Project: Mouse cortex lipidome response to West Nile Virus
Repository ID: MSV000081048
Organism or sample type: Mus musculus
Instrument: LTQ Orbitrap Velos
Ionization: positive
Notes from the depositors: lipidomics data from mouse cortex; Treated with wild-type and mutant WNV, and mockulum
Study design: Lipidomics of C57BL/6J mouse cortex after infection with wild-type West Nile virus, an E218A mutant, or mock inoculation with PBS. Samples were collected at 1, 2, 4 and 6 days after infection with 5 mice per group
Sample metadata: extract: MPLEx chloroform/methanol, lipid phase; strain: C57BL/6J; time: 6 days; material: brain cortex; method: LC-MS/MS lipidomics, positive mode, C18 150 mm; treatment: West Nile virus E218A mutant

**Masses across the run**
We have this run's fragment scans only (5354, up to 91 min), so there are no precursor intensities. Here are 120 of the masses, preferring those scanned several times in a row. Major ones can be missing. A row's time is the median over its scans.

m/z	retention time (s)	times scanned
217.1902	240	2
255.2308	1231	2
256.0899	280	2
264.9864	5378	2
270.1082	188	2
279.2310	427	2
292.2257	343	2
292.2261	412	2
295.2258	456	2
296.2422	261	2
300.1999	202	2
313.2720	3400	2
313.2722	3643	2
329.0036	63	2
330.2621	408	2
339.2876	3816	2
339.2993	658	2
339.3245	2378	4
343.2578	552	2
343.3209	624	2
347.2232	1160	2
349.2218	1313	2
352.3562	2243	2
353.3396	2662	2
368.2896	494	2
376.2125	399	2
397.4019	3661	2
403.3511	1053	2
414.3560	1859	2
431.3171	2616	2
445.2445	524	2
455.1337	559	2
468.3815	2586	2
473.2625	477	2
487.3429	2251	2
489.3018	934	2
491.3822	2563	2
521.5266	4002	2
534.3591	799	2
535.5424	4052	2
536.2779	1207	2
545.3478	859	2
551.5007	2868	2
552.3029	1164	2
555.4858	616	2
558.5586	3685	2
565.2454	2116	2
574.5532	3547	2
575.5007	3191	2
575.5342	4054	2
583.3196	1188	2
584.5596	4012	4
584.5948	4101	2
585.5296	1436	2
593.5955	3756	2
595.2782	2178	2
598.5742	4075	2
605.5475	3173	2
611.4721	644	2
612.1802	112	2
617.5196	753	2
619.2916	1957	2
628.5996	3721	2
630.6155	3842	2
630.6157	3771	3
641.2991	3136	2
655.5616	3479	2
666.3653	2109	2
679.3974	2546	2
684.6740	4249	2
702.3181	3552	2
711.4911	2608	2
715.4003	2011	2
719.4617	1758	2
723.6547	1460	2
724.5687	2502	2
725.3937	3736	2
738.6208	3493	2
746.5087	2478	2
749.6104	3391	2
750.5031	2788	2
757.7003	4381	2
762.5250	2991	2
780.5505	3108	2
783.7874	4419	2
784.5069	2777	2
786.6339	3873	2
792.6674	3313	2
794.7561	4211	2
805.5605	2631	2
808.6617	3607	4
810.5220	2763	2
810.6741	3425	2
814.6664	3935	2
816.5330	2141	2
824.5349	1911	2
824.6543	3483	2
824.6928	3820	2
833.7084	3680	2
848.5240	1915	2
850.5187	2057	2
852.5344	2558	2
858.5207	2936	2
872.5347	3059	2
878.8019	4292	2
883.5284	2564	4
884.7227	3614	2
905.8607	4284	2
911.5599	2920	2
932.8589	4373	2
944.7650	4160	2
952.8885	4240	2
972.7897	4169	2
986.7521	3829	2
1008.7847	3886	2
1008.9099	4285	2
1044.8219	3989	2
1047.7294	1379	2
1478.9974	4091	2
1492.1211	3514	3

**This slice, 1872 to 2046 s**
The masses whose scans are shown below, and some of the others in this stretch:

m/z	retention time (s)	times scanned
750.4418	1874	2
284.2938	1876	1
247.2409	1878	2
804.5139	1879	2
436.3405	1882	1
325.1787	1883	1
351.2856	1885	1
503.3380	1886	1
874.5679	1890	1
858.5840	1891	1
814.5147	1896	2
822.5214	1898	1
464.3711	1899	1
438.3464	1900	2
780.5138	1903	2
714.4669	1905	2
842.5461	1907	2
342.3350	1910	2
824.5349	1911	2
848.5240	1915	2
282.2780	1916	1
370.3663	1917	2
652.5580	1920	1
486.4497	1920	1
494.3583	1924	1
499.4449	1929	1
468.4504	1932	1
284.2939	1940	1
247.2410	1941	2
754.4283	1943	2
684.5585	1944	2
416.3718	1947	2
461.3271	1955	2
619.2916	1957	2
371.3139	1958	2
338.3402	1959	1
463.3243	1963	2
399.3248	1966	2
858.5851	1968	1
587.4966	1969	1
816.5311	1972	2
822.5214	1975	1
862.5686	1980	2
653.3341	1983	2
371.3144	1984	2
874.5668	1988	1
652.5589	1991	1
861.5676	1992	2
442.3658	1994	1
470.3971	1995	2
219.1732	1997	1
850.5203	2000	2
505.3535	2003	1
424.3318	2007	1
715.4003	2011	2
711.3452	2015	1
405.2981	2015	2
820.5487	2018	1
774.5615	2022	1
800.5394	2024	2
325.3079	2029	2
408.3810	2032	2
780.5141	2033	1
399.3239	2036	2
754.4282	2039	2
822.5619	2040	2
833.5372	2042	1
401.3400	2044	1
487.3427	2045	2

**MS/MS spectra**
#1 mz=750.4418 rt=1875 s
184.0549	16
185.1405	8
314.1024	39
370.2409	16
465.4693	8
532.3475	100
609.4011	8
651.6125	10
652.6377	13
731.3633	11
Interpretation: C44H61N3NaO6+; most likely C44H61N3O6 as [M+Na]+. No structure assigned. A better scan would help confirm this.
Possible structures for C44H61N3O6 [M+Na]+ (probability): CC(C)(C)c1cc(Cn2c(=O)n(Cc3cc(C(C)(C)C)c(O)c(C(C)(C)C)c3)c(=O)n(Cc3cc(C(C)(C)C)c(O)c(C(C)(C)C)c3)c2=O)ccc1O 0.17; not listed 0.83
Peak formulas, by exact mass: 609.4011: C38H54N2NaO3+; 370.2409: C26H30N2+•; 314.1024: C17H16NO5+

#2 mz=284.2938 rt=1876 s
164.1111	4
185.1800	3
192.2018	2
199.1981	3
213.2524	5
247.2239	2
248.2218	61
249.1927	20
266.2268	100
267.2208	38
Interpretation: Tentative composition C18H38NO+. A better scan would help confirm this. Much of the strong signal is not assigned to this ion.

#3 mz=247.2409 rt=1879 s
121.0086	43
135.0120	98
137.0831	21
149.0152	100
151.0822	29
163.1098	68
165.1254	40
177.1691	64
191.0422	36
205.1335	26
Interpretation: Ion formula C18H31+; adduct and structure open. A better scan would help confirm this. Much of the strong signal is not assigned to this ion.

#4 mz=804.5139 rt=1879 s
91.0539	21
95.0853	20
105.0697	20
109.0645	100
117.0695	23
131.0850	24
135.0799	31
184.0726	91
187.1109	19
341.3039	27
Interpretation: Tentative composition C45H75NO9P+.
Peak formulas, by exact mass: 341.3039: C21H41O3+; 187.1109: C13H15O+; 184.0726: C5H15NO4P+; 135.0799: C9H11O+; 131.0850: C10H11+; 117.0695: C9H9+; 109.0645: C7H9O+; 105.0697: C8H9+; 95.0853: C7H11+; 91.0539: C7H7+

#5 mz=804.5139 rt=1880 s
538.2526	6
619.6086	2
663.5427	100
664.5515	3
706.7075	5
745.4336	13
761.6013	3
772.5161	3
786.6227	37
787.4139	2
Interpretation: Tentative composition C45H75NO9P+. A better scan would help confirm this.

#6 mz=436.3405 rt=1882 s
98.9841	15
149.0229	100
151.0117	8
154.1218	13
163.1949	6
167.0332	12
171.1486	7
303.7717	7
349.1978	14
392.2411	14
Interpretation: C26H46NO4+; most likely C26H42O4 as [M+NH4]+. No structure assigned. Likely class: Benzene and substituted derivatives. A better scan would help confirm this.
Possible structures for C26H42O4 [M+NH4]+ (probability): Dinonyl phthalate, CCCCCCCCCOC(=O)c1ccccc1C(=O)OCCCCCCCCC 0.07; dinonan-2-yl benzene-1,3-dicarboxylate, CCCCCCCC(C)OC(=O)c1cccc(C(=O)OC(C)CCCCCCC)c1 0.03; not listed 0.90
Peak formulas, by exact mass: 167.0332: C8H7O4+; 154.1218: C9H16NO+; 149.0229: C8H5O3+

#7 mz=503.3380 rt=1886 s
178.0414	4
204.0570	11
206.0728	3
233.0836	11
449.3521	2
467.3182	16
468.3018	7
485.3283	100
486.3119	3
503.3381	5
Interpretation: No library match. Candidate ion formulas, none certain: C30H48ClN2O2+, score 0.38. Precursor loses H2O to 485.3283, 2 H2O to 467.3182.

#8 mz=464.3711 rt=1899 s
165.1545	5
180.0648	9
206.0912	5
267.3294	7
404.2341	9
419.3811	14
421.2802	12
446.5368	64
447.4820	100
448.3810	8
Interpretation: Tentative composition C28H50NO4+.

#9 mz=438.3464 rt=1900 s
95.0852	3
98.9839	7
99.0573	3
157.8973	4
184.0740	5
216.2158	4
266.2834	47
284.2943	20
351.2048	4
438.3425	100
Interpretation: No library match. Candidate ion formulas, none certain: C28H44N3O+, score 0.28. By mass alone: 95.0852 C7H11+.

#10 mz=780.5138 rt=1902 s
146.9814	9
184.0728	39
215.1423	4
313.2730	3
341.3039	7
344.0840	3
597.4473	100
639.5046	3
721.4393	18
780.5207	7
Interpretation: Tentative composition C43H75NO9P+.
Peak formulas, by exact mass: 780.5207: C43H75NO9P+ precursor; 721.4393: C40H66O9P+ loss of C3H9N; 597.4473: C31H66O8P+; 341.3039: C21H41O3+; 215.1423: C15H19O+; 184.0728: C5H15NO4P+

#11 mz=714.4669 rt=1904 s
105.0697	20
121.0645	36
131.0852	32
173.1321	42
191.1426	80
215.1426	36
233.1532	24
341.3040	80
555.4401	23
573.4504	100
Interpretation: Tentative composition C38H69NO9P+.
Peak formulas, by exact mass: 573.4504: C36H61O5+; 555.4401: C36H59O4+; 341.3040: C21H41O3+; 233.1532: C15H21O2+; 215.1426: C15H19O+; 191.1426: C13H19O+; 173.1321: C13H17+; 131.0852: C10H11+; 121.0645: C8H9O+; 105.0697: C8H9+

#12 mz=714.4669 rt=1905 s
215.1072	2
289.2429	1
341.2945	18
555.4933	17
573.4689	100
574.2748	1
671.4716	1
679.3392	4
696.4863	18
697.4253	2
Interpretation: Tentative composition C38H69NO9P+. A better scan would help confirm this.

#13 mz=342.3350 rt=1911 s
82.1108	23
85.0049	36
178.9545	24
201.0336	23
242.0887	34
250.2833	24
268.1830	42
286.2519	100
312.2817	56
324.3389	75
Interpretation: Tentative composition C21H44NO2+. Much of the strong signal is not assigned to this ion.

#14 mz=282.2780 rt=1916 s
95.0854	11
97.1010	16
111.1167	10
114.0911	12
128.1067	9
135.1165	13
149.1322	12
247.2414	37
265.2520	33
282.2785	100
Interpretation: A weak lead: FA 18:1 amide, C18H35NO, [M+H]+.
Peak formulas, by exact mass: 282.2785: C18H36NO+ precursor; 265.2520: C18H33O+ loss of NH3; 247.2414: C18H31+ loss of H2O + NH3; 149.1322: C11H17+; 135.1165: C10H15+; 128.1067: C7H14NO+; 114.0911: C6H12NO+; 111.1167: C8H15+; 97.1010: C7H13+; 95.0854: C7H11+

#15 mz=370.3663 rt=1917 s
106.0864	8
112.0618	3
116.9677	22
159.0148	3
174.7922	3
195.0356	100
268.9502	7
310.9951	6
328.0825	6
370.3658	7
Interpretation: Tentative composition C23H48NO2+. A better scan would help confirm this. Much of the strong signal is not assigned to this ion.

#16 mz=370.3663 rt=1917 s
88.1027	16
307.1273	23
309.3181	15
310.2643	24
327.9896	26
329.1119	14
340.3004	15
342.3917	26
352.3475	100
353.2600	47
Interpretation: Tentative composition C23H48NO2+. Much of the strong signal is not assigned to this ion.

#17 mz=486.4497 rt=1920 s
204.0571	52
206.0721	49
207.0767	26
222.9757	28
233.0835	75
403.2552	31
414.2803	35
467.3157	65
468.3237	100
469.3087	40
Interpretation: Tentative composition C29H60NO4+. A better scan would help confirm this.

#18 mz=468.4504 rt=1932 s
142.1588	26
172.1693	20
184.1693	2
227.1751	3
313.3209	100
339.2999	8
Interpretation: Tentative composition C28H58N3O2+. Likely class: Carboxylic acids and derivatives.
Peak formulas, by exact mass: 339.2999: C20H39N2O2+; 313.3209: C19H41N2O+; 172.1693: C10H22NO+; 142.1588: C9H20N+

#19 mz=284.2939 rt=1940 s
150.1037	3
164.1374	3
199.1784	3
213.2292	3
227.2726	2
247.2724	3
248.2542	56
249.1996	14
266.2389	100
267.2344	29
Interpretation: Tentative composition C18H38NO+. A better scan would help confirm this. Much of the strong signal is not assigned to this ion.

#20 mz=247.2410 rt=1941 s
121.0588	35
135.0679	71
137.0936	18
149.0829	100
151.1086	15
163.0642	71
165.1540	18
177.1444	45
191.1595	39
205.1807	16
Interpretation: Ion formula C18H31+; adduct and structure open. A better scan would help confirm this. Much of the strong signal is not assigned to this ion.

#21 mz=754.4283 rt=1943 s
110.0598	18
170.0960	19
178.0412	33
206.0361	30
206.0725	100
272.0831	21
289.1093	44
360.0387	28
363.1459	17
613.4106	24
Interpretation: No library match. No confident formula. Precursor loses C2H8NO4P to 613.4106. By mass alone: 170.0960 C12H12N+, 110.0598 C6H8NO+.

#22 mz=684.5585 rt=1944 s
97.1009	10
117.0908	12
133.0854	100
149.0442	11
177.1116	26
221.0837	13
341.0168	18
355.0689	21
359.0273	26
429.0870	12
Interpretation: Reads as siloxane background ion.

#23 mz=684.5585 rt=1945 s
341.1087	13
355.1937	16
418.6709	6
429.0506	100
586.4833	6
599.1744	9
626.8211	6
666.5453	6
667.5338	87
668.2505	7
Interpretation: Ion formula C36H78NO10+; adduct and structure open. A better scan would help confirm this.

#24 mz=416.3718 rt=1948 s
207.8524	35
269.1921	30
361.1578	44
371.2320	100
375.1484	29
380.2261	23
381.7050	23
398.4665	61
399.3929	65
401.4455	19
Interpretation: Tentative composition C24H50NO4+.

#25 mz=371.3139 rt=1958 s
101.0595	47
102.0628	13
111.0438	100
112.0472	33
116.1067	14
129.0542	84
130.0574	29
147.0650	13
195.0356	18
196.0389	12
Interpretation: Tentatively Di(2-ethylhexyl) adipate, CCCCC(CC)COC(=O)CCCCC(=O)OCC(CC)CCCC (C22H42O4, [M+H]+). Likely class: Fatty Acyls.
Possible structures for C22H42O4 [M+H]+ (probability): Di(2-ethylhexyl) adipate, CCCCC(CC)COC(=O)CCCCC(=O)OCC(CC)CCCC 0.70; Dioctyl adipate, CCCCCCCCOC(=O)CCCCC(=O)OCCCCCCCC 0.08; not listed 0.22
Peak formulas, by exact mass: 147.0650: C6H11O4+; 129.0542: C6H9O3+; 111.0438: C6H7O2+; 101.0595: C5H9O2+

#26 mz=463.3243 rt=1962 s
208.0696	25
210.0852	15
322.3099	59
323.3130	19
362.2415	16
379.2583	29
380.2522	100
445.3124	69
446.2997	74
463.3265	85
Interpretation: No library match. Candidate ion formulas, none certain: C23H44N4NaO4+, score 0.22. Precursor loses NH3 to 446.2997.

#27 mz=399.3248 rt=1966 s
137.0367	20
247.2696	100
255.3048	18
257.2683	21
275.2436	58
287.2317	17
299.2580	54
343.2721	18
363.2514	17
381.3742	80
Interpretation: Ion formula C27H43O2+; adduct and structure open. A better scan would help confirm this. Much of the strong signal is not assigned to this ion.

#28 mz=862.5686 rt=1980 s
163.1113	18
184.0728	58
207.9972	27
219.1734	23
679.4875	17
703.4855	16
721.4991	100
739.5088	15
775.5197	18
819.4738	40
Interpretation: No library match. No confident formula. By mass alone: 163.1113 C11H15O+.

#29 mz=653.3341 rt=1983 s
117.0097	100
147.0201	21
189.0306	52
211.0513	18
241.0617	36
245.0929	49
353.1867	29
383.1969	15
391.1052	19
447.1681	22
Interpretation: Tentative composition C34H55O8P2+.
Peak formulas, by exact mass: 447.1681: C20H33O7P2+; 391.1052: C16H25O7P2+; 383.1969: C20H32O5P+; 353.1867: C19H30O4P+; 245.0929: C11H18O4P+; 241.0617: C11H14O4P+; 211.0513: C10H12O3P+; 189.0306: C7H10O4P+; 147.0201: C5H8O3P+

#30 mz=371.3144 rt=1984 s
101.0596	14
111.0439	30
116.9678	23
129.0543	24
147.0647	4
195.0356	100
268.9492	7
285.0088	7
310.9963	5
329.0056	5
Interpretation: Ion formula C22H43O4+; adduct and structure open. Much of the strong signal is not assigned to this ion.

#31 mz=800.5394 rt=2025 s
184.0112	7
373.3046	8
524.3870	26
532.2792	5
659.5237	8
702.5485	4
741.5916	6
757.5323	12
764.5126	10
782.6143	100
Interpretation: Tentative composition C43H79NO10P+. Much of the strong signal is not assigned to this ion.

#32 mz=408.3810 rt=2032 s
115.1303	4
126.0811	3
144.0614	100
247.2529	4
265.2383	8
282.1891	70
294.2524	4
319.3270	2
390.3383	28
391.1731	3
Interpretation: Ion formula C26H50NO2+; adduct and structure open. A better scan would help confirm this. Much of the strong signal is not assigned to this ion.

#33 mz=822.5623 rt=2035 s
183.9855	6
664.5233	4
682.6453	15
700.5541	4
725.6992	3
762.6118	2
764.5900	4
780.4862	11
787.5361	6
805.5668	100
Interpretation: Tentative composition C46H81NO9P+. A better scan would help confirm this.

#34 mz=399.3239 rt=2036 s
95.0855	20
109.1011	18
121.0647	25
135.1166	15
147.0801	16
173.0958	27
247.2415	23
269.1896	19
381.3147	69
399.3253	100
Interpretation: Tentative composition C27H43O2+. Likely class: Steroids and steroid derivatives.
Peak formulas, by exact mass: 399.3253: C27H43O2+ precursor; 381.3147: C27H41O+ loss of H2O; 269.1896: C19H25O+; 247.2415: C18H31+; 173.0958: C12H13O+; 147.0801: C10H11O+; 135.1166: C10H15+; 121.0647: C8H9O+; 109.1011: C8H13+; 95.0855: C7H11+

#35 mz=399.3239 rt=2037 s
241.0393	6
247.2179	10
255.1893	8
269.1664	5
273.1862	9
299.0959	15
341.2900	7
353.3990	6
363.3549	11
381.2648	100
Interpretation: Tentative composition C27H43O2+. A better scan would help confirm this. Much of the strong signal is not assigned to this ion.

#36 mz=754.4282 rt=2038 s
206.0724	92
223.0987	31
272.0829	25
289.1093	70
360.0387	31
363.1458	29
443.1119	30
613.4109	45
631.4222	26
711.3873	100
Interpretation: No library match. No confident formula. Precursor loses C2H8NO4P to 613.4109.

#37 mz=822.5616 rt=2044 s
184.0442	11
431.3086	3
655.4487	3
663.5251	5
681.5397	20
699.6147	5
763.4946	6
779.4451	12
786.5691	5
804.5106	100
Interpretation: Tentative composition C46H81NO9P+. A better scan would help confirm this. Much of the strong signal is not assigned to this ion.

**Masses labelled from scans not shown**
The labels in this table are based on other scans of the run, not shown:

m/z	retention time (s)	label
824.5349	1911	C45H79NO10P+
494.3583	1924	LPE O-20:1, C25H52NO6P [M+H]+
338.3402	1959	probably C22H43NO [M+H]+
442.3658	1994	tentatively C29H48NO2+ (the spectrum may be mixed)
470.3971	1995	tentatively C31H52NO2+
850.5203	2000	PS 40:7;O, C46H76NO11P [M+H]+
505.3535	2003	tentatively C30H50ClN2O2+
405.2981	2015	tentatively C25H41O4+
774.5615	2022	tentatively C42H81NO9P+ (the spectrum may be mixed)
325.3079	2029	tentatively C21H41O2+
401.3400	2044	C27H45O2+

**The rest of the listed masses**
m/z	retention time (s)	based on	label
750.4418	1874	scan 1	probably C44H61N3O6 [M+Na]+
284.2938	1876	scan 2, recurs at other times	tentatively C18H38NO+ (the spectrum may be mixed) (perhaps background, or a peak's tail)
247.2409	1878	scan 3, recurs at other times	probably C18H31+ (the spectrum may be mixed) (perhaps background, or a peak's tail)
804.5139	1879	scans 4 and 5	tentatively C45H75NO9P+
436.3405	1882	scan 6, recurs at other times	probably C26H42O4 [M+NH4]+ (perhaps background, or a peak's tail)
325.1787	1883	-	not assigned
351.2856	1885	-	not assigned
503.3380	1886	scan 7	not assigned
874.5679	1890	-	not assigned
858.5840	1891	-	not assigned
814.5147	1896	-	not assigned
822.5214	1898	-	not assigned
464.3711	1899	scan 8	tentatively C28H50NO4+
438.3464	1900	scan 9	not assigned
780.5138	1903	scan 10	tentatively C43H75NO9P+
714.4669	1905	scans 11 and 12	tentatively C38H69NO9P+
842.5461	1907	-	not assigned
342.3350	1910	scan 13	tentatively C21H44NO2+ (the spectrum may be mixed)
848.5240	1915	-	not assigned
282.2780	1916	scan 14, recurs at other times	tentatively FA 18:1 amide, C18H35NO [M+H]+, usually a lab contaminant (perhaps background, or a peak's tail)
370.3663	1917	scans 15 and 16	tentatively C23H48NO2+ (the spectrum may be mixed)
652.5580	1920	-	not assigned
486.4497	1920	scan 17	tentatively C29H60NO4+
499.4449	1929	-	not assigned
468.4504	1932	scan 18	tentatively C28H58N3O2+
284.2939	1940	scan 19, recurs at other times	tentatively C18H38NO+ (the spectrum may be mixed) (perhaps background, or a peak's tail)
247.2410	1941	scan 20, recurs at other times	probably C18H31+ (the spectrum may be mixed) (perhaps background, or a peak's tail)
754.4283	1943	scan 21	not assigned
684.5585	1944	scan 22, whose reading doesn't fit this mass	not assigned
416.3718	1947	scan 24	tentatively C24H50NO4+
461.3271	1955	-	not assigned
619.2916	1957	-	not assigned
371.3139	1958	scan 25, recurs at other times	tentatively Di(2-ethylhexyl) adipate, C22H42O4 [M+H]+, usually a lab contaminant (perhaps background, or a peak's tail)
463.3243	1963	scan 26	not assigned
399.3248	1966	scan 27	probably C27H43O2+ (the spectrum may be mixed)
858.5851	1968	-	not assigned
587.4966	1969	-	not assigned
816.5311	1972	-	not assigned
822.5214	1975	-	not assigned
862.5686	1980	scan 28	not assigned
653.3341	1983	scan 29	tentatively C34H55O8P2+
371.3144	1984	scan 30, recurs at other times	probably C22H43O4+ (the spectrum may be mixed) (perhaps background, or a peak's tail)
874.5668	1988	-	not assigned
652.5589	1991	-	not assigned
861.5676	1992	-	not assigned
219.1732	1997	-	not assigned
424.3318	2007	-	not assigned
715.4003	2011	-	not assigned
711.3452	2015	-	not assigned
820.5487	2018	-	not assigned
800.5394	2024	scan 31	tentatively C43H79NO10P+ (the spectrum may be mixed)
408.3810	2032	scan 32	probably C26H50NO2+ (the spectrum may be mixed)
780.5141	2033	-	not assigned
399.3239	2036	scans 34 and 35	tentatively C27H43O2+
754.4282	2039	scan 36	not assigned
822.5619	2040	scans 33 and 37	tentatively C46H81NO9P+
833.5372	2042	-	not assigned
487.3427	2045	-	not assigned